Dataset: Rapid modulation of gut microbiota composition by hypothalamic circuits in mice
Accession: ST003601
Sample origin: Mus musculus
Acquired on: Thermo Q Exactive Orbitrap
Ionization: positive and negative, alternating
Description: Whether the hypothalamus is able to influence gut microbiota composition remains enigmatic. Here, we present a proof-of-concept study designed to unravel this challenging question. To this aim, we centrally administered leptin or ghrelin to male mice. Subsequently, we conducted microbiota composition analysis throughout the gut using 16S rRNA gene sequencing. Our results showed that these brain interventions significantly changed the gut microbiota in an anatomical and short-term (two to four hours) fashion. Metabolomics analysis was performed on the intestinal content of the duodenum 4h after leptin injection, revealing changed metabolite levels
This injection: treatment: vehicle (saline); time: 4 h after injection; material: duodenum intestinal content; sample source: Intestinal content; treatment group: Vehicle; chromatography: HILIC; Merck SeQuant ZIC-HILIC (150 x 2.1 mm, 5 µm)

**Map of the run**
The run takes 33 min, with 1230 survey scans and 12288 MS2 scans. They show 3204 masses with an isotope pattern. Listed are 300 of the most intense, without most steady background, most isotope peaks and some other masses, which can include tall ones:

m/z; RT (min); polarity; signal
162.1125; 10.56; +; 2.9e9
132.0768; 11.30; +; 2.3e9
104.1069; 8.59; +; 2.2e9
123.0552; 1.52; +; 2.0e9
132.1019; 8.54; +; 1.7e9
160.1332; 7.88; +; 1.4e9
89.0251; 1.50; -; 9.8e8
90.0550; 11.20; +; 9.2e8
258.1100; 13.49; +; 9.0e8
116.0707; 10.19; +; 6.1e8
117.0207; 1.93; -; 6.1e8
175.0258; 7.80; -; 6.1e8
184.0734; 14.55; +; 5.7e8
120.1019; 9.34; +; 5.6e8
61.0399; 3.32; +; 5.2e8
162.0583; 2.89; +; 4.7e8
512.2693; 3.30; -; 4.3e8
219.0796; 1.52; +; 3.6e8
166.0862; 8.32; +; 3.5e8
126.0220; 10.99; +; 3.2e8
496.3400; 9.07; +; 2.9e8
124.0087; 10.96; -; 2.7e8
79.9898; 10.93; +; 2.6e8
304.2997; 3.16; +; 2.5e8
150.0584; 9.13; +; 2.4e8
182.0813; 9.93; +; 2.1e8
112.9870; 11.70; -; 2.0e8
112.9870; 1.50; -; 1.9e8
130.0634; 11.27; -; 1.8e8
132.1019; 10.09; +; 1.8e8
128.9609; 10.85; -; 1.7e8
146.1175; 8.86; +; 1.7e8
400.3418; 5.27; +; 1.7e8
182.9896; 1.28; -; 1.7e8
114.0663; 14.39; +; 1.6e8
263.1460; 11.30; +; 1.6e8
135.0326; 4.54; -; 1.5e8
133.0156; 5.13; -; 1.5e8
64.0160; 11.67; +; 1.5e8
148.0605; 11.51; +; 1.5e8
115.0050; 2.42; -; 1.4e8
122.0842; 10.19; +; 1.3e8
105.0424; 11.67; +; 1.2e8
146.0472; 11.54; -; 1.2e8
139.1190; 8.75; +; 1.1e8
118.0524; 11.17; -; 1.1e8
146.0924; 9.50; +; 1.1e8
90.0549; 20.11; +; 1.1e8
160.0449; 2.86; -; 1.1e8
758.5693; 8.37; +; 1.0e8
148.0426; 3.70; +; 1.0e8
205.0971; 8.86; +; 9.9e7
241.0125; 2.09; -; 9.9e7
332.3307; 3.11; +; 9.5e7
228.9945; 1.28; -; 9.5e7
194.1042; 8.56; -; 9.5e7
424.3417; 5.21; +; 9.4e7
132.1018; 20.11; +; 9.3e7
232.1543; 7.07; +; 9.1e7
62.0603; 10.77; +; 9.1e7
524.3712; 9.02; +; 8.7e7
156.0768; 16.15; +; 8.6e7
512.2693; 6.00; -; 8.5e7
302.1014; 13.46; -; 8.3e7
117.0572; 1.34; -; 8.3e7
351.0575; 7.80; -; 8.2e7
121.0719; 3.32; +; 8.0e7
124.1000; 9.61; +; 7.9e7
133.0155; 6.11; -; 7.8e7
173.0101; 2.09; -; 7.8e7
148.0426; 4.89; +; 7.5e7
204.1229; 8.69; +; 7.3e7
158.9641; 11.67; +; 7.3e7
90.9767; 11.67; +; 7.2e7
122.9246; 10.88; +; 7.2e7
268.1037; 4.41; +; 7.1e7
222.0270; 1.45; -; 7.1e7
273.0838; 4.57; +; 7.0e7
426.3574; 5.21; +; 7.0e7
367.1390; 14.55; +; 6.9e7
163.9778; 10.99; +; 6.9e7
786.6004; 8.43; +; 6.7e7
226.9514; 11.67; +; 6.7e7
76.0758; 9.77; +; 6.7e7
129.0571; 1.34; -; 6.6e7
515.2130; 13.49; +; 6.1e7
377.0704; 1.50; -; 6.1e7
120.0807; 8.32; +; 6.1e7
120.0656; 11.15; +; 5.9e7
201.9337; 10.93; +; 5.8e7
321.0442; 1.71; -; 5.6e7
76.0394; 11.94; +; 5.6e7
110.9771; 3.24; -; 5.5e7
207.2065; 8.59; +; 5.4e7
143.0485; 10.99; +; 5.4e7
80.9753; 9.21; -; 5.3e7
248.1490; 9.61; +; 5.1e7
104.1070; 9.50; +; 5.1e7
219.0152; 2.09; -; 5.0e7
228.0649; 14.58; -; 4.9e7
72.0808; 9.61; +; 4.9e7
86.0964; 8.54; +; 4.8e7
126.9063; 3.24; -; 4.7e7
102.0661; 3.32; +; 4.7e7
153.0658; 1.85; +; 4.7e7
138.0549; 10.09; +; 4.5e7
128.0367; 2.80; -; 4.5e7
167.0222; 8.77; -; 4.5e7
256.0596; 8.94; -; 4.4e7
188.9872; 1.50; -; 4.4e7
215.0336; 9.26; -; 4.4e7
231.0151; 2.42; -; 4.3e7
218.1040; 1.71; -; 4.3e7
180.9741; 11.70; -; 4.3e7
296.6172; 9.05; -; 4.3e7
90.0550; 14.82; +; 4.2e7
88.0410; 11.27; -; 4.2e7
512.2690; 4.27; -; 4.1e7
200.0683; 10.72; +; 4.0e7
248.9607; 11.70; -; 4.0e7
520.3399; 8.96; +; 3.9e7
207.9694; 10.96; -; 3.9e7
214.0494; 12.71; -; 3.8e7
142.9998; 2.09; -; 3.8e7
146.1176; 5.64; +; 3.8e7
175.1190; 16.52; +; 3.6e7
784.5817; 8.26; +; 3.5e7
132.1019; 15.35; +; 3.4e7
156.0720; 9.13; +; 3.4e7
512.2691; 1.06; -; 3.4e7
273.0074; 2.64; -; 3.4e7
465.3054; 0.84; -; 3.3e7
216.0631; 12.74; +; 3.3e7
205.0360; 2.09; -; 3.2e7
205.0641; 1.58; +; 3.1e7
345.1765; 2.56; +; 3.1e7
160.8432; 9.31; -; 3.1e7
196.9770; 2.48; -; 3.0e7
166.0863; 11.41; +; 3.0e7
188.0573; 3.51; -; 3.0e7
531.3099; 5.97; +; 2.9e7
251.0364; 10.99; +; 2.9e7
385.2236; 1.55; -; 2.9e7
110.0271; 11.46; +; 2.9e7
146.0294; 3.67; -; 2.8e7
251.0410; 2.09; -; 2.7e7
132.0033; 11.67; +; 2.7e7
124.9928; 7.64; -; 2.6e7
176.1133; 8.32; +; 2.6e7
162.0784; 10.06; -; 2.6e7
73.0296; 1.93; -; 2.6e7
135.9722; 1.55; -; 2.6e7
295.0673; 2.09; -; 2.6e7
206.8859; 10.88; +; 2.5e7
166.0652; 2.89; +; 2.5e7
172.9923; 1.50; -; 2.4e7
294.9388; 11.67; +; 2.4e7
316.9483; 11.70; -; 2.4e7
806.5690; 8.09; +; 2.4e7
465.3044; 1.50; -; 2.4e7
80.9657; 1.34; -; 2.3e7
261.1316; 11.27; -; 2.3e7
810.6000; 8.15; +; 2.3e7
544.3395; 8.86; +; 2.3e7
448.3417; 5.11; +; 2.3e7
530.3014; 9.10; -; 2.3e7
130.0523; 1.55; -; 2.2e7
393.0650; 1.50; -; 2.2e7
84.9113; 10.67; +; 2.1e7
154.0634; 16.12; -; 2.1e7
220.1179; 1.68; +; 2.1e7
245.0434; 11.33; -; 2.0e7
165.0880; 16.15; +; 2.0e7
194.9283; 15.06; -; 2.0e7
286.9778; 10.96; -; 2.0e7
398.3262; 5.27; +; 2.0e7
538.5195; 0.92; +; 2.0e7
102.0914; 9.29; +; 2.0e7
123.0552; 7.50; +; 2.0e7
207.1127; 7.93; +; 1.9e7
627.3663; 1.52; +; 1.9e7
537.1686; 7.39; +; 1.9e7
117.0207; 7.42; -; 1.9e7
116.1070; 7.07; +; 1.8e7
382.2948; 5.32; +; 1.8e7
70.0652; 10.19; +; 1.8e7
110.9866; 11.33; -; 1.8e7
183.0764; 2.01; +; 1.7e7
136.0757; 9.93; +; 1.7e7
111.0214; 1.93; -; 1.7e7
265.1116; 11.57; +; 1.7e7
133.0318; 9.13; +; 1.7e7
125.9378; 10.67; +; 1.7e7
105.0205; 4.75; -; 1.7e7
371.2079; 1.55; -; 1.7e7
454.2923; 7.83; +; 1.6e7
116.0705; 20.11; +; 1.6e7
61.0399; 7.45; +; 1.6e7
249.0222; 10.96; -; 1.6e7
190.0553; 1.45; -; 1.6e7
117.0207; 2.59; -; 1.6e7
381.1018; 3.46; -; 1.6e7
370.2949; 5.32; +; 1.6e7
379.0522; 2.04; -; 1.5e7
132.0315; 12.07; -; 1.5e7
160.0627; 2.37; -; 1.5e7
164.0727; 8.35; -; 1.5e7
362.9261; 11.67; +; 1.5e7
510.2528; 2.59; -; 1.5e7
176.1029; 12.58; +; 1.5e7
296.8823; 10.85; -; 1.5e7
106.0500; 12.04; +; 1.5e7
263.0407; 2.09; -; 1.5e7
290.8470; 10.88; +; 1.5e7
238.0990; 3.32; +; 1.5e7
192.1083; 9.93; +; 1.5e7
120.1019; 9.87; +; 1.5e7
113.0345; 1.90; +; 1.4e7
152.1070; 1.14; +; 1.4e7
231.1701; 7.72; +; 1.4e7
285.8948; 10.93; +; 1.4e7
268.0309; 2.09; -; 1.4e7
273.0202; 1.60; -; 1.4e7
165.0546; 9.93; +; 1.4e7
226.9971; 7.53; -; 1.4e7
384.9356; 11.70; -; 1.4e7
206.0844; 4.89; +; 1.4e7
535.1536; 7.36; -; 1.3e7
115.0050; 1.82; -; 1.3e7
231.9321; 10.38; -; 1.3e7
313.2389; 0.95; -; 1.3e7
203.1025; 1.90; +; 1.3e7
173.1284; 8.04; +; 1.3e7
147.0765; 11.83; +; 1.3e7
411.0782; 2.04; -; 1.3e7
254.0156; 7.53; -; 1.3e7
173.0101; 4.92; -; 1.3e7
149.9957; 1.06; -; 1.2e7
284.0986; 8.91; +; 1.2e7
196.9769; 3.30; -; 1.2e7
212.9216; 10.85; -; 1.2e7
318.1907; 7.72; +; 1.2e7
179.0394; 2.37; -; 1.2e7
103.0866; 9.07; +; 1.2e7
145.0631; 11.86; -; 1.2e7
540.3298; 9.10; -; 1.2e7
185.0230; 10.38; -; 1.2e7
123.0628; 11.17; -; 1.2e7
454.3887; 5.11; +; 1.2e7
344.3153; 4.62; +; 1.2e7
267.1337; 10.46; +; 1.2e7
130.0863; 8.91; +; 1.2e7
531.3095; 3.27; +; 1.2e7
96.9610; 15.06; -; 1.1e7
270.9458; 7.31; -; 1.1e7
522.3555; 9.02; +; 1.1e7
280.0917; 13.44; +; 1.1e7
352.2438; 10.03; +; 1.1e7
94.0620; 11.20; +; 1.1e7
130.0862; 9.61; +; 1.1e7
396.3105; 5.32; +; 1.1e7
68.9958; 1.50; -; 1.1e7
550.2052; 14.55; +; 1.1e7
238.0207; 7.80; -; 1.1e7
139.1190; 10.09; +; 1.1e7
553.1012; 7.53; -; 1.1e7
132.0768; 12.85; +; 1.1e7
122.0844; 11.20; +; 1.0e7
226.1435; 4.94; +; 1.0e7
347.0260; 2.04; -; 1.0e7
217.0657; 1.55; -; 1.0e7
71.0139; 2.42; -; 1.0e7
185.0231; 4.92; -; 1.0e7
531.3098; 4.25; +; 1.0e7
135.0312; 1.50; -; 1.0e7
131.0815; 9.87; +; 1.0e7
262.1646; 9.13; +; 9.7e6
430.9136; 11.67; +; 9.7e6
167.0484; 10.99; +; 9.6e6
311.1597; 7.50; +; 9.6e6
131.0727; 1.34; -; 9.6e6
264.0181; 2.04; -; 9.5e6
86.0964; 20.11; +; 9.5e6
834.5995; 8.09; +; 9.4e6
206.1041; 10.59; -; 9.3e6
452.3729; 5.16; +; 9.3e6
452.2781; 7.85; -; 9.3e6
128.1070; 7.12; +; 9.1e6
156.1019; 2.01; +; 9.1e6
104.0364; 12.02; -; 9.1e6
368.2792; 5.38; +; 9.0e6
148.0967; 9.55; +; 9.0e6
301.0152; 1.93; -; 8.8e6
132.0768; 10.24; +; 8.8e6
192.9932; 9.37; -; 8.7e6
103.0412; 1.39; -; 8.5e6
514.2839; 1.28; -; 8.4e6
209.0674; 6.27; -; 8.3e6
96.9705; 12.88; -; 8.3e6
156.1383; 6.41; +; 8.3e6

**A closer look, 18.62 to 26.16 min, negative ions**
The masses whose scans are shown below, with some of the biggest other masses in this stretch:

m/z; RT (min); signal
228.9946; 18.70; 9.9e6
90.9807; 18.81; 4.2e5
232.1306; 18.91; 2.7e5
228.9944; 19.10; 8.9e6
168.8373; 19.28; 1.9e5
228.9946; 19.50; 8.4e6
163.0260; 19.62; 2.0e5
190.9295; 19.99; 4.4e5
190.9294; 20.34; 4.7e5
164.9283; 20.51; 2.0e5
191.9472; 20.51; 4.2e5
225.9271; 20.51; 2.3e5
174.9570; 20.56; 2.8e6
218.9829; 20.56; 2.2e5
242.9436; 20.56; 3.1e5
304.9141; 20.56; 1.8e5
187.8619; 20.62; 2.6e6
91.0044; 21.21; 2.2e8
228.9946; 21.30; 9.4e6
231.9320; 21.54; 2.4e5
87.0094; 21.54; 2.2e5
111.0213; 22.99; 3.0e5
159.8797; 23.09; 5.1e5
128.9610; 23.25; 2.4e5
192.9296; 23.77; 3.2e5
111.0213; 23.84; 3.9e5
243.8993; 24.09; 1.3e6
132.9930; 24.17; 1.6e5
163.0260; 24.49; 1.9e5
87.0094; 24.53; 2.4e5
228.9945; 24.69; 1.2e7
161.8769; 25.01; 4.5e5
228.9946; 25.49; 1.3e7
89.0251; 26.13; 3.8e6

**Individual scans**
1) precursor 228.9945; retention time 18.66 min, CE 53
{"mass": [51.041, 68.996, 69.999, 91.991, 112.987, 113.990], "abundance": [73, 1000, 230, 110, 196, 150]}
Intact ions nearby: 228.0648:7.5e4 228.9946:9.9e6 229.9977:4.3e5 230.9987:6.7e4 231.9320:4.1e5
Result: Tentative composition C4H3F6O4-. A better scan would help confirm this. Estimated probability 0.82.

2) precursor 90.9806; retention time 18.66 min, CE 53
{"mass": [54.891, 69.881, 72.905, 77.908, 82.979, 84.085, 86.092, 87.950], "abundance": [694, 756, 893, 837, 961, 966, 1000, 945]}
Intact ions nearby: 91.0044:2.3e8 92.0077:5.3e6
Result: Reads as inorganic or metal-containing ion. Estimated probability 0.65. The spectrum may be mixed.

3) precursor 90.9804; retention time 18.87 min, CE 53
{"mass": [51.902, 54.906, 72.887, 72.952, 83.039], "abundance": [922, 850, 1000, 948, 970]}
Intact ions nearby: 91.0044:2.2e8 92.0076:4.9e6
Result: Reads as inorganic or metal-containing ion. Estimated probability 0.65. The spectrum may be mixed.

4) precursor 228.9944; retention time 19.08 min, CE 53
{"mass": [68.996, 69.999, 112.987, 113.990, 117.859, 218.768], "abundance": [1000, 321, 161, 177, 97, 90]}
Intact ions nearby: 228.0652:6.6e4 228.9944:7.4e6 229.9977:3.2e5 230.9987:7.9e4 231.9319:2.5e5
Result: Tentative composition C4H3F6O4-. A better scan would help confirm this. Estimated probability 0.82.

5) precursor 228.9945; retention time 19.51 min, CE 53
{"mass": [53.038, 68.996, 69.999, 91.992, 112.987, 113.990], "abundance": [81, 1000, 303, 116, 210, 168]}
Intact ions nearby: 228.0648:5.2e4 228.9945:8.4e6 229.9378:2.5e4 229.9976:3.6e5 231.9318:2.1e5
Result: Tentative composition C4H3F6O4-. A better scan would help confirm this. Estimated probability 0.83.

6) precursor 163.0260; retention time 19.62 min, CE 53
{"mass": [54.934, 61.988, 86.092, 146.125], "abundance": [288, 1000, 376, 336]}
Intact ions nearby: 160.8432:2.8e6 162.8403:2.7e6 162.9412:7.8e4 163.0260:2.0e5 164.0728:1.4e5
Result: Tentative composition C6H3N4O2-. The spectrum may be mixed.

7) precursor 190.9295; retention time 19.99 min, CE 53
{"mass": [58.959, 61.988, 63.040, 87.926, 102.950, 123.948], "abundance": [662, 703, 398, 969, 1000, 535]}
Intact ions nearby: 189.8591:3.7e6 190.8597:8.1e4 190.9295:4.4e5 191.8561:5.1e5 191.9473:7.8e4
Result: Reads as inorganic or metal-containing ion. Estimated probability 0.80.

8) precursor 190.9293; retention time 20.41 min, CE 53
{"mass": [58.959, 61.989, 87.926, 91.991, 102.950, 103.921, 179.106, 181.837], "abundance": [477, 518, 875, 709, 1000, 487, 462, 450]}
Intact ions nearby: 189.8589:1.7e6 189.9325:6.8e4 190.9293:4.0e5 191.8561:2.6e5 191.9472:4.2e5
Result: Reads as inorganic or metal-containing ion. Estimated probability 0.80.

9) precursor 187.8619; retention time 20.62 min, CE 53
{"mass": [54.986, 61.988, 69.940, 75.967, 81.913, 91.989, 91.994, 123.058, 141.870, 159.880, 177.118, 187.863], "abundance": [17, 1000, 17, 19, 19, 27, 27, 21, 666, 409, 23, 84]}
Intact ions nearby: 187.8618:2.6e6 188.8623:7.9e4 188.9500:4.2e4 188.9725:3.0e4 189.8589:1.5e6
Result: Reads as inorganic or metal-containing ion. Estimated probability 0.80.

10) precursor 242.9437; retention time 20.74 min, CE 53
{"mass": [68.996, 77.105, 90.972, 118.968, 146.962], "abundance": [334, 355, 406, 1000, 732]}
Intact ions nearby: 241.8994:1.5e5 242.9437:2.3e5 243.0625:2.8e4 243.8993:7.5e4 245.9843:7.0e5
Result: Reads as inorganic or metal-containing ion. Estimated probability 0.65.

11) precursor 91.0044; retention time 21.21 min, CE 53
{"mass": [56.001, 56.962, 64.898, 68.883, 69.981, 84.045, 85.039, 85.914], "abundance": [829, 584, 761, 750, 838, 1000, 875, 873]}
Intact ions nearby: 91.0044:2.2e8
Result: Reads as inorganic or metal-containing ion. Estimated probability 0.65.

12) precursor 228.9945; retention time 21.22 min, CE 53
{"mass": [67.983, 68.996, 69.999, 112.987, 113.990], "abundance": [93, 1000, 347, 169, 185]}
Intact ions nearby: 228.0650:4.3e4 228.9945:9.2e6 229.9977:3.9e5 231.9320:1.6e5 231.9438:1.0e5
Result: Tentative composition C4H3F6O4-. A better scan would help confirm this. Estimated probability 0.81.

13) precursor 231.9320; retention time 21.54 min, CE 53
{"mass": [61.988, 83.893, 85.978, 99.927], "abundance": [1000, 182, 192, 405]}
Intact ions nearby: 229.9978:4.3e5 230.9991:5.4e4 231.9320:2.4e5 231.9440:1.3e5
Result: Reads as inorganic or metal-containing ion. Estimated probability 0.65.

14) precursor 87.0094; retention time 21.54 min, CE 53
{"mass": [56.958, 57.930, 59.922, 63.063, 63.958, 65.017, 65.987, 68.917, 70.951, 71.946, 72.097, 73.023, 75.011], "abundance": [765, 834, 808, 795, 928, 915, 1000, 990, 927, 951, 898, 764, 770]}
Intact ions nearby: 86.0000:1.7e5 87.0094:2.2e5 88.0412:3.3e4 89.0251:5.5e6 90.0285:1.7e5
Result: Reads as inorganic or metal-containing ion. Estimated probability 0.65.

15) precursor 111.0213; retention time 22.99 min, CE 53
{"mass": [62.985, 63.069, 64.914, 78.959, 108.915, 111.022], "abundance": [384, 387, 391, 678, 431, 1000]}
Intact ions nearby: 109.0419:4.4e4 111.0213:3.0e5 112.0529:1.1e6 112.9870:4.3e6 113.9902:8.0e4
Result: Reads as inorganic or metal-containing ion. Estimated probability 0.65.

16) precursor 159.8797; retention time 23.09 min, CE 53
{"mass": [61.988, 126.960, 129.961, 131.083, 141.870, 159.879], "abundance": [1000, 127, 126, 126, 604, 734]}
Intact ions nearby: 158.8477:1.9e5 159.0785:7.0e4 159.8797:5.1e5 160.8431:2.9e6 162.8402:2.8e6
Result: Neutral losses: H2O to 141.870. No formula scored well. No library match.

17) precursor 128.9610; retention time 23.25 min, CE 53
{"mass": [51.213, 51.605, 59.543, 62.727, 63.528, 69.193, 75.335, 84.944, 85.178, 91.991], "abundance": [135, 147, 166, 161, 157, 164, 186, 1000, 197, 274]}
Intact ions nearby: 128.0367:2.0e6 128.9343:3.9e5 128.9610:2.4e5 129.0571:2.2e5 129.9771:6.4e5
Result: Reads as inorganic or metal-containing ion. A better scan would help confirm this. Estimated probability 0.78. The spectrum may be mixed.

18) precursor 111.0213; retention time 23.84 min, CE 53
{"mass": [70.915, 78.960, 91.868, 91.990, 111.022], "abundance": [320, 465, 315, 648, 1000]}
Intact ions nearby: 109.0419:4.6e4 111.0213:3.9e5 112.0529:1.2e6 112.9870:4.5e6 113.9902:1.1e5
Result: Reads as inorganic or metal-containing ion. Estimated probability 0.65.

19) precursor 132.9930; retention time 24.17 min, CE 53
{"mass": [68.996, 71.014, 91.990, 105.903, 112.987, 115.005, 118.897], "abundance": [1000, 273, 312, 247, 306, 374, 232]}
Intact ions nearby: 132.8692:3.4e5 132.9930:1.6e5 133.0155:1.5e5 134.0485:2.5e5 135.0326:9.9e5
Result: Neutral losses: HF to 112.987. By mass alone: 71.014 C3H3O2-. No formula scored well. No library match. The spectrum may be mixed.

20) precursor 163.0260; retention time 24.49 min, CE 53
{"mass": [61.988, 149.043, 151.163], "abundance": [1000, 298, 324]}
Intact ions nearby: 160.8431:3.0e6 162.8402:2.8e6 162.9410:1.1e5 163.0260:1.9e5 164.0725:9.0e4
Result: Tentative composition C6H3N4O2-. The spectrum may be mixed.

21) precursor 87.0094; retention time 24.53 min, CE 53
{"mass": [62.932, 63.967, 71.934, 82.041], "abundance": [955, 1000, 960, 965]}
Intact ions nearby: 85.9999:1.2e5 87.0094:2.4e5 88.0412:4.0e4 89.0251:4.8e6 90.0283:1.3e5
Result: Reads as inorganic or metal-containing ion. Estimated probability 0.65.

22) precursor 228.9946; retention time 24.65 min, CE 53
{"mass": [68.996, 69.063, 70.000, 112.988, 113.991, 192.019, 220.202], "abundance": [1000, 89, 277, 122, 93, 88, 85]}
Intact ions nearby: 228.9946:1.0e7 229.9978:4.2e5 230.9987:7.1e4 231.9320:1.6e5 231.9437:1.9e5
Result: Tentative composition C4H3F6O4-. A better scan would help confirm this. Estimated probability 0.82.

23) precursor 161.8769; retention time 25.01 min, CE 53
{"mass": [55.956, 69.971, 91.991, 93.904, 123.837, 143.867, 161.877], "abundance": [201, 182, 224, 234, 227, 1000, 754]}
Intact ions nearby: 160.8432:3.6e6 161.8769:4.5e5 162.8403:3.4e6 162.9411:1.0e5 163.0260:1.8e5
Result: Reads as inorganic or metal-containing ion. Estimated probability 0.65.

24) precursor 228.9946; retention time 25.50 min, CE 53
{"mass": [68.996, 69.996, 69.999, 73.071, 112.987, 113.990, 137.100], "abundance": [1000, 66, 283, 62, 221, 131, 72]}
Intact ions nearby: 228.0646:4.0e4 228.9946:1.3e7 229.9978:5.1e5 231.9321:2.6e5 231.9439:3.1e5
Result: Ion formula C4H3F6O4-; adduct and structure open. A better scan would help confirm this. Estimated probability 0.97.

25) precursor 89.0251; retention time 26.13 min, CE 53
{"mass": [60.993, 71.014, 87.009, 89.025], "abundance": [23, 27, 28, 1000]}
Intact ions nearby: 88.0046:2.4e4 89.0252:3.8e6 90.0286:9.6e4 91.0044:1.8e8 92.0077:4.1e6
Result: Neutral losses: H2O to 71.014, C2H4 to 60.993. Assigned product ions: 71.014 C3H3O2-, 60.993 CHO3-. C3H5O3-; most likely C3H6O3 as [M-H]-. No structure assigned. Estimated probability 0.90.
Candidates for C3H6O3 [M-H]-, with the chance of each:
Lactic acid, CC(O)C(=O)O (0.07)
Dihydroxyacetone, O=C(CO)CO (0.07)
Glyceraldehyde, O=CC(O)CO (0.05)
3,3-dihydroxypropanal, O=CCC(O)O (0.04)
prop-2-ene-1,1,2-triol, C=C(O)C(O)O (0.04)
none of these (0.73)

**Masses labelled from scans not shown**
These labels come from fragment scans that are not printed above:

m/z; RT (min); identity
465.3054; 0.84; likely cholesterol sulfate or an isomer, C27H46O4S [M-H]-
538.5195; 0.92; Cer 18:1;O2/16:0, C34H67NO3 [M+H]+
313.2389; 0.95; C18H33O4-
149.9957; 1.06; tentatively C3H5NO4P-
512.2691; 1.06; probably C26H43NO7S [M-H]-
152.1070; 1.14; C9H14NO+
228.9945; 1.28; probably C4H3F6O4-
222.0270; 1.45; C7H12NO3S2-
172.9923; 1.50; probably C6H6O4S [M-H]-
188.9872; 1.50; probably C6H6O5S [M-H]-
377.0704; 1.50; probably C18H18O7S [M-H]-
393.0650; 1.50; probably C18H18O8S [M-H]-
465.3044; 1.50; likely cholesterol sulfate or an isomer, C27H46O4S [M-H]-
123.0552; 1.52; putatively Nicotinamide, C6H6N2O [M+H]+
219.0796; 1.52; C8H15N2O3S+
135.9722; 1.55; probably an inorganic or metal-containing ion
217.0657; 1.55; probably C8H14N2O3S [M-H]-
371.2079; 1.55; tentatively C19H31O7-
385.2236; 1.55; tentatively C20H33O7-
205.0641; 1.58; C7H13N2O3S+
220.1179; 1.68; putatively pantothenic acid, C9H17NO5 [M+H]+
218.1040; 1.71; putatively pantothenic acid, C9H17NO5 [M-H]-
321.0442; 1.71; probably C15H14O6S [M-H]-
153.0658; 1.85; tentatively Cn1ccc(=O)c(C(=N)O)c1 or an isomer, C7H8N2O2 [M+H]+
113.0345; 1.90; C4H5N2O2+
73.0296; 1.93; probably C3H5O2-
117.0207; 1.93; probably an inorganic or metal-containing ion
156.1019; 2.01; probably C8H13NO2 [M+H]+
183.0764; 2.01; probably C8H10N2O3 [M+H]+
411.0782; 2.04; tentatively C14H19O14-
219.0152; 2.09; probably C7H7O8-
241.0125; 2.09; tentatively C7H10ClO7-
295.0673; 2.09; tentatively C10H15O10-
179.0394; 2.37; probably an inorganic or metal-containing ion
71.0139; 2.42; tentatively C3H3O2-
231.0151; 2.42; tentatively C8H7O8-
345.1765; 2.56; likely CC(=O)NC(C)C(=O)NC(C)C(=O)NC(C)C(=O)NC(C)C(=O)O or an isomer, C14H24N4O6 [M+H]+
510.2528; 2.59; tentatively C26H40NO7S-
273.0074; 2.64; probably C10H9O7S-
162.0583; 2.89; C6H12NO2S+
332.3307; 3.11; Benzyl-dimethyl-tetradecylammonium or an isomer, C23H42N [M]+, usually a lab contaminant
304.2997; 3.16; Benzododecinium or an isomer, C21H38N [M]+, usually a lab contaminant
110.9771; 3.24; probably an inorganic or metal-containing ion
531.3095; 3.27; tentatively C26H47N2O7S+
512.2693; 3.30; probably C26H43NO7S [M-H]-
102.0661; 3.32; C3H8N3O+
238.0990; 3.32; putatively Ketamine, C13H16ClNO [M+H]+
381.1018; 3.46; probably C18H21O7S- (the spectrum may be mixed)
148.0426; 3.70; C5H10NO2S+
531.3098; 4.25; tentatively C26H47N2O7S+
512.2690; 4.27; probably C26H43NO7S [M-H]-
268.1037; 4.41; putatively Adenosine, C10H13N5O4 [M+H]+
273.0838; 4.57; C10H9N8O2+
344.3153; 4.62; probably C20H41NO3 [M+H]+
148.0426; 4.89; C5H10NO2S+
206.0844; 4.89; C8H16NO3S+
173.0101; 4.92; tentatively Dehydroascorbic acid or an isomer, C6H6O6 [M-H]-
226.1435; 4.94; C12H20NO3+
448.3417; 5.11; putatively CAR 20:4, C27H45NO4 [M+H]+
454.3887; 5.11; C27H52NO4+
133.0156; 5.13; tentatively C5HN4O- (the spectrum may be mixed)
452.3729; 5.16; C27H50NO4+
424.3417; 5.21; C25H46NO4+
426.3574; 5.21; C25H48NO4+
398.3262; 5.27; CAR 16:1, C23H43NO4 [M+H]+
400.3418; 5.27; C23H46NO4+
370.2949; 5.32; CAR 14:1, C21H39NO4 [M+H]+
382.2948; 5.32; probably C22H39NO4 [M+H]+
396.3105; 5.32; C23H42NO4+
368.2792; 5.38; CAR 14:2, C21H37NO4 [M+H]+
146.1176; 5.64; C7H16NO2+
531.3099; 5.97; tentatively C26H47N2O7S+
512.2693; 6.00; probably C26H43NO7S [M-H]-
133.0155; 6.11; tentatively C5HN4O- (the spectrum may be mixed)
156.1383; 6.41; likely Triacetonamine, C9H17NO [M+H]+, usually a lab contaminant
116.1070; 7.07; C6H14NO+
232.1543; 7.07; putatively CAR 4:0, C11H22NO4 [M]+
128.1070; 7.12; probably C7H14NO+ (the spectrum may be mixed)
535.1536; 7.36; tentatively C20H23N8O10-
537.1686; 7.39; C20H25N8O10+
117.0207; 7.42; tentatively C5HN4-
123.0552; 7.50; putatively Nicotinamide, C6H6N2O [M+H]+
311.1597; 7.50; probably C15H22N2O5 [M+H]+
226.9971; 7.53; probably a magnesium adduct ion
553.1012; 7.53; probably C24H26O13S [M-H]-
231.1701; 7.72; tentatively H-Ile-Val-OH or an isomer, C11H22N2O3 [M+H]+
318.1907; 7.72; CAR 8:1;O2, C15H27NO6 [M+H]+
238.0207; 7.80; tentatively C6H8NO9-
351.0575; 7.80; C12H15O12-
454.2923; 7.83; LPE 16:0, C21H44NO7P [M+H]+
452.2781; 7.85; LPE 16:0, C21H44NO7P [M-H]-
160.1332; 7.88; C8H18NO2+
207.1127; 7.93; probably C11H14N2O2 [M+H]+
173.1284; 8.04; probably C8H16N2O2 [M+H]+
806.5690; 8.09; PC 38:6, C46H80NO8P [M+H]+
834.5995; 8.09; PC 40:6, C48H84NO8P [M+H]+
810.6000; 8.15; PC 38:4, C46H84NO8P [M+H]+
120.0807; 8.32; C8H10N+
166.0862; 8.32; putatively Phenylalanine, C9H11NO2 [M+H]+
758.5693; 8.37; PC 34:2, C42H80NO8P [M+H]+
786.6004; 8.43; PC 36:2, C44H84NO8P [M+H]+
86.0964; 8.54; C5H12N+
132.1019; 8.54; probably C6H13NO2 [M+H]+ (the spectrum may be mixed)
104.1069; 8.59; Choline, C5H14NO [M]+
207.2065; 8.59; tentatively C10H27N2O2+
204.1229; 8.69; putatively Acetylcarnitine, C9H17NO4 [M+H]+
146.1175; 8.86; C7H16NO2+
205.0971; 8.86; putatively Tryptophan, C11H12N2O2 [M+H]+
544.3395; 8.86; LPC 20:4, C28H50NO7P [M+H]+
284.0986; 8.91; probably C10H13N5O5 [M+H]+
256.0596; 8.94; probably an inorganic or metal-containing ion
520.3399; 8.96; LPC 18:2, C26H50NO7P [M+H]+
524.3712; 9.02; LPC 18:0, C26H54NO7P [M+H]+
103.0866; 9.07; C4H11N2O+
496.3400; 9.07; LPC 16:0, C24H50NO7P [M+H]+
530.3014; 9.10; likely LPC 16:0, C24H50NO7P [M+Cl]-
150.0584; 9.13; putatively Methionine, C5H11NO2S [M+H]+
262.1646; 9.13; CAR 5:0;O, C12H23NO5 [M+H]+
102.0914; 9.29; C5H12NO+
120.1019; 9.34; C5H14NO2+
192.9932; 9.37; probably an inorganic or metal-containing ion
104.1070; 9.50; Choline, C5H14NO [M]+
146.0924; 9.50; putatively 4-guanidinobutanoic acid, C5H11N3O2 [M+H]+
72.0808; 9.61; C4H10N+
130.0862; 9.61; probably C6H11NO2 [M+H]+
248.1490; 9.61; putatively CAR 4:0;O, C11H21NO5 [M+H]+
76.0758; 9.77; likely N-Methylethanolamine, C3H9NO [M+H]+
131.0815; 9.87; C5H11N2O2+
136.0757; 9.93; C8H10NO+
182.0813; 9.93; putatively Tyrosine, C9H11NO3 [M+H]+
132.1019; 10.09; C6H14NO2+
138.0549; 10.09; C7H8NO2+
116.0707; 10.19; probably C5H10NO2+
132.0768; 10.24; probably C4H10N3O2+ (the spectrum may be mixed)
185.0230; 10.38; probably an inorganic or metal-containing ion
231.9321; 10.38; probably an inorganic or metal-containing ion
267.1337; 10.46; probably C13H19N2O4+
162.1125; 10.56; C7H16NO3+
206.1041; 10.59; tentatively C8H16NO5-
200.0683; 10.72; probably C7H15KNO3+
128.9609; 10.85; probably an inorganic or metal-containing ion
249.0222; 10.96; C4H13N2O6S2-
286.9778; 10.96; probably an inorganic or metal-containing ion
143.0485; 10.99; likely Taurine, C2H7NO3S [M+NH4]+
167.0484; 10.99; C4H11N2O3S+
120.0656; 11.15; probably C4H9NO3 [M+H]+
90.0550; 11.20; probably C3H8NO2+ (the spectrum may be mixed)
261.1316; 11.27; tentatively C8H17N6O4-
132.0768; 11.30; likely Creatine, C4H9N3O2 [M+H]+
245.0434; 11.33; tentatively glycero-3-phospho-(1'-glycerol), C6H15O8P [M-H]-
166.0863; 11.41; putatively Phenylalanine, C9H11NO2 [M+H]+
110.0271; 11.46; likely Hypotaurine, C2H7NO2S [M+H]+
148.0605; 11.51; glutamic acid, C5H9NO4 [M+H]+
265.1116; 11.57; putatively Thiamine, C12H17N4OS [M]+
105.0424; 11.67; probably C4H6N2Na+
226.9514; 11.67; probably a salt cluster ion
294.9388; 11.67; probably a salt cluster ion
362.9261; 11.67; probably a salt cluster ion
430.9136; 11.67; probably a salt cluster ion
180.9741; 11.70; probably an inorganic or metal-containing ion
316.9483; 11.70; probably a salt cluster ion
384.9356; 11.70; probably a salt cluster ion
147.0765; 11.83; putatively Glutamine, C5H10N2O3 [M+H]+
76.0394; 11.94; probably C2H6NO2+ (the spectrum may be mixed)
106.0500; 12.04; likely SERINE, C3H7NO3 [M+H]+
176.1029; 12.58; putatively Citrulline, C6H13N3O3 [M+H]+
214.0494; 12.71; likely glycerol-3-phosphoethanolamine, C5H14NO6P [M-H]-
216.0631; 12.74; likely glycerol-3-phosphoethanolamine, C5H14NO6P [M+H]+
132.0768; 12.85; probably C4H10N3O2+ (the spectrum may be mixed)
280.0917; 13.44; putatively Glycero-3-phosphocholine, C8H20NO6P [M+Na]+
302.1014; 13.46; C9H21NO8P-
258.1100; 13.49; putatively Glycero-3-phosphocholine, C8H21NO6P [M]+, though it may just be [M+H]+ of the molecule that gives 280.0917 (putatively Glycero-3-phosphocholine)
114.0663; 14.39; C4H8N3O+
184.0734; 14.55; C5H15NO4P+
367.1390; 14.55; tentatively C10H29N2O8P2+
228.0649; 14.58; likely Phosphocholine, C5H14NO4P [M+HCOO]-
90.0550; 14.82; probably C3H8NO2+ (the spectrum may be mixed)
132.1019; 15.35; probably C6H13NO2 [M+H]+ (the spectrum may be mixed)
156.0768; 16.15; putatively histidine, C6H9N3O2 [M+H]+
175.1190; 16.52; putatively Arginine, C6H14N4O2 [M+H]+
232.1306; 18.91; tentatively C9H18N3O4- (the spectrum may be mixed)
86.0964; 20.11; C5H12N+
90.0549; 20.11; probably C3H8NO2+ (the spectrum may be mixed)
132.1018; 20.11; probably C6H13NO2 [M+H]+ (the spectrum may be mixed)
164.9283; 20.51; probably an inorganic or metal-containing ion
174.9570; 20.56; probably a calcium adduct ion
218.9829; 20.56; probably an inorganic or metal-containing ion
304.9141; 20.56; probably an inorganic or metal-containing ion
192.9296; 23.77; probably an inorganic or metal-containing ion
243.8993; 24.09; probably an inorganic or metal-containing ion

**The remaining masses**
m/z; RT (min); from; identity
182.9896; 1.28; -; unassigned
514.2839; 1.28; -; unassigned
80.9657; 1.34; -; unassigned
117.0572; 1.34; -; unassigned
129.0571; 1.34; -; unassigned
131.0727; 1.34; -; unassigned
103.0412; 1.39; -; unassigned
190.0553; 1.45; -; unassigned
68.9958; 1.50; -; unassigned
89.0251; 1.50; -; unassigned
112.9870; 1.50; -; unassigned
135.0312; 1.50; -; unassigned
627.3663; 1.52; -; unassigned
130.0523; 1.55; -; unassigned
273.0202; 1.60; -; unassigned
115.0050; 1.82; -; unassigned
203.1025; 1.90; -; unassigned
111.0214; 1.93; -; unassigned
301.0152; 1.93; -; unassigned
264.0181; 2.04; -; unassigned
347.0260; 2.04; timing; probably [2M-H]- of the molecule that gives 219.0152 (C6H6O6)
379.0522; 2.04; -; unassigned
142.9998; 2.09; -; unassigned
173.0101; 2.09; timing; probably [M-H]- of the molecule that gives 219.0152 (C6H6O6)
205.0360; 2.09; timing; probably [M-H]- of the molecule that gives 241.0125 (tentatively C7H10O7)
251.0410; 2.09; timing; probably [M+HCOO]- of the molecule that gives 241.0125 (tentatively C7H10O7)
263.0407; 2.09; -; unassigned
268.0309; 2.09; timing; probably [M+NO3]- of the molecule that gives 241.0125 (tentatively C7H10O7)
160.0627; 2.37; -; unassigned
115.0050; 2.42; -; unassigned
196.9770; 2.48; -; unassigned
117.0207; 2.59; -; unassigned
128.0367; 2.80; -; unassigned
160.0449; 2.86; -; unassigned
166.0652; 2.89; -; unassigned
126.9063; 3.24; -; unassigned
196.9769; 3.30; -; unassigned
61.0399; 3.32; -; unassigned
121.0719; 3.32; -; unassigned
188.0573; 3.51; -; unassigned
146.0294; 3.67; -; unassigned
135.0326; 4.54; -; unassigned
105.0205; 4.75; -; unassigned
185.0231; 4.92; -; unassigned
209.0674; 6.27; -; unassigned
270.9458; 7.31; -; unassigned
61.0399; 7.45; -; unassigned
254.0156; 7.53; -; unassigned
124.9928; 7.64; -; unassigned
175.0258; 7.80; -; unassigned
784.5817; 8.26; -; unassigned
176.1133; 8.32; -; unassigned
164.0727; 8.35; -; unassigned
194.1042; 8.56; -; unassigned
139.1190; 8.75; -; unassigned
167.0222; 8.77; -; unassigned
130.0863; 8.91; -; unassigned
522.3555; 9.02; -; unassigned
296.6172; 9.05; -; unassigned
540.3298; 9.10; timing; probably [M+HCOO]- of the molecule that gives 530.3014 (likely LPC 16:0)
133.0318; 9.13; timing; probably [M+H-NH3]+ of the molecule that gives 150.0584 (putatively Methionine)
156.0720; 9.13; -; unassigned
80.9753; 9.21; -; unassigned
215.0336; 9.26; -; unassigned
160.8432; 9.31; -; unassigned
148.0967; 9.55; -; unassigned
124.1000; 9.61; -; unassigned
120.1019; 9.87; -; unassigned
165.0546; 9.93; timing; probably [M+H-NH3]+ of the molecule that gives 182.0813 (putatively Tyrosine)
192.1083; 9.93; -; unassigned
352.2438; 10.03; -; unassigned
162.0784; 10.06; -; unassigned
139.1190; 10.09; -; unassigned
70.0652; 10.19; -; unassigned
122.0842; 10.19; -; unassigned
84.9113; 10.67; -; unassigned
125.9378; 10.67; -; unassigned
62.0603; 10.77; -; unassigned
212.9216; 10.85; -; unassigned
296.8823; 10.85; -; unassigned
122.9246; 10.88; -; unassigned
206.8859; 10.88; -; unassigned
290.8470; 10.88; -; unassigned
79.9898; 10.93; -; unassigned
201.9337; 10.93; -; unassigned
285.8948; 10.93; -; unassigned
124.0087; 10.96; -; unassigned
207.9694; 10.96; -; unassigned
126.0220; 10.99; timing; probably [M+H]+ of the molecule that gives 143.0485 (likely Taurine)
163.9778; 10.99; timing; probably [M+K]+ of the molecule that gives 143.0485 (likely Taurine)
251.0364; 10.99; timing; probably [2M+H]+ of the molecule that gives 143.0485 (likely Taurine)
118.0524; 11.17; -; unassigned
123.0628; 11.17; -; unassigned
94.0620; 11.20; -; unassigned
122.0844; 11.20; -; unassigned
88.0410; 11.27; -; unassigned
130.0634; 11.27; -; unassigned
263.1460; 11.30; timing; probably [2M+H]+ of the molecule that gives 132.0768 (likely Creatine)
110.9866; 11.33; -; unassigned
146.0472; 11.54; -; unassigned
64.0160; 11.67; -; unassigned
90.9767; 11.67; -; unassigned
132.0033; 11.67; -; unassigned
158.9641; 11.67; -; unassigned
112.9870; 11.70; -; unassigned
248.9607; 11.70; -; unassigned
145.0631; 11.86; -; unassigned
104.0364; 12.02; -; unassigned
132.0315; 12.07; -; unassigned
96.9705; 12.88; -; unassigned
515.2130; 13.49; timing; probably [2M+H]+ of the molecule that gives 280.0917 (putatively Glycero-3-phosphocholine)
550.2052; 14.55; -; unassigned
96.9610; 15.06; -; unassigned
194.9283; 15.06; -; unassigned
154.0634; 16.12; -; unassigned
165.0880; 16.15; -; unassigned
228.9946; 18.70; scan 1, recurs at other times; tentatively C4H3F6O4- (perhaps background, or a peak's tail)
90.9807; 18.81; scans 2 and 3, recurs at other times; probably an inorganic or metal-containing ion (perhaps background, or a peak's tail)
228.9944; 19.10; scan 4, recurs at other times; tentatively C4H3F6O4- (perhaps background, or a peak's tail)
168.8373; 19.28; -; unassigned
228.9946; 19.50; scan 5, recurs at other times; tentatively C4H3F6O4- (perhaps background, or a peak's tail)
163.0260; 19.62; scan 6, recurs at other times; tentatively C6H3N4O2- (the spectrum may be mixed) (perhaps background, or a peak's tail)
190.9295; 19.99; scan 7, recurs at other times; probably an inorganic or metal-containing ion (perhaps background, or a peak's tail)
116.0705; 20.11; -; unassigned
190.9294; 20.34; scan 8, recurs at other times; probably an inorganic or metal-containing ion (perhaps background, or a peak's tail)
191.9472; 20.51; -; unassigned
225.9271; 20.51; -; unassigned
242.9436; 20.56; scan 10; probably an inorganic or metal-containing ion
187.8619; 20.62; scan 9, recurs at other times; probably an inorganic or metal-containing ion (perhaps background, or a peak's tail)
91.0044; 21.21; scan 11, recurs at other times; probably an inorganic or metal-containing ion (perhaps background, or a peak's tail)
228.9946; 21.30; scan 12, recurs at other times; tentatively C4H3F6O4- (perhaps background, or a peak's tail)
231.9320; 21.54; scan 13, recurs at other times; probably an inorganic or metal-containing ion (perhaps background, or a peak's tail)
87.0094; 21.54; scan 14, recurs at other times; probably an inorganic or metal-containing ion (perhaps background, or a peak's tail)
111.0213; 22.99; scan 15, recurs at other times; probably an inorganic or metal-containing ion (perhaps background, or a peak's tail)
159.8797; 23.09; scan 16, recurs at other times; unassigned (perhaps background, or a peak's tail)
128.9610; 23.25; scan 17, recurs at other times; probably an inorganic or metal-containing ion (perhaps background, or a peak's tail)
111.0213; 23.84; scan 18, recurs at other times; probably an inorganic or metal-containing ion (perhaps background, or a peak's tail)
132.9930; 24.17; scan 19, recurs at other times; unassigned (perhaps background, or a peak's tail)
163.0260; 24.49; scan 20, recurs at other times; tentatively C6H3N4O2- (the spectrum may be mixed) (perhaps background, or a peak's tail)
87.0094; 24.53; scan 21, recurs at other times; probably an inorganic or metal-containing ion (perhaps background, or a peak's tail)
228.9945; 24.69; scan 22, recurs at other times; tentatively C4H3F6O4- (perhaps background, or a peak's tail)
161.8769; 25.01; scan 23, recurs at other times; probably an inorganic or metal-containing ion (perhaps background, or a peak's tail)
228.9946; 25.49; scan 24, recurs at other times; probably C4H3F6O4- (perhaps background, or a peak's tail)
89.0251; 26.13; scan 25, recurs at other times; probably C3H6O3 [M-H]- (perhaps background, or a peak's tail)

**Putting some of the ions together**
- At 2.09 min, 4 masses probably come from one molecule, C7H10O7: 241.0125 [M+Cl]-, 205.0360 [M-H]-, 251.0410 [M+HCOO]- and 268.0309 [M+NO3]-.
- At 2.09 min, 3 masses probably come from one molecule, C6H6O6: 219.0152 [M+HCOO]-, 173.0101 [M-H]- and 347.0260 [2M-H]-.
- At 9.10 min, 2 masses probably come from one molecule, likely LPC 16:0 (C24H50NO7P): 530.3014 [M+Cl]- and 540.3298 [M+HCOO]-.
- At 9.13 min, 2 masses probably come from one molecule, putatively Methionine (C5H11NO2S): 150.0584 [M+H]+ and 133.0318 [M+H-NH3]+.
- At 9.93 min, 2 masses probably come from one molecule, putatively Tyrosine (C9H11NO3): 182.0813 [M+H]+ and 165.0546 [M+H-NH3]+.
- At 10.99 min, 4 masses probably come from one molecule, likely Taurine (C2H7NO3S): 143.0485 [M+NH4]+, 126.0220 [M+H]+, 163.9778 [M+K]+ and 251.0364 [2M+H]+.
- At 11.30 min, 2 masses probably come from one molecule, likely Creatine (C4H9N3O2): 132.0768 [M+H]+ and 263.1460 [2M+H]+.
- At 13.44 min, 2 masses probably come from one molecule, putatively Glycero-3-phosphocholine (C8H20NO6P): 280.0917 [M+Na]+ and 515.2130 [2M+H]+.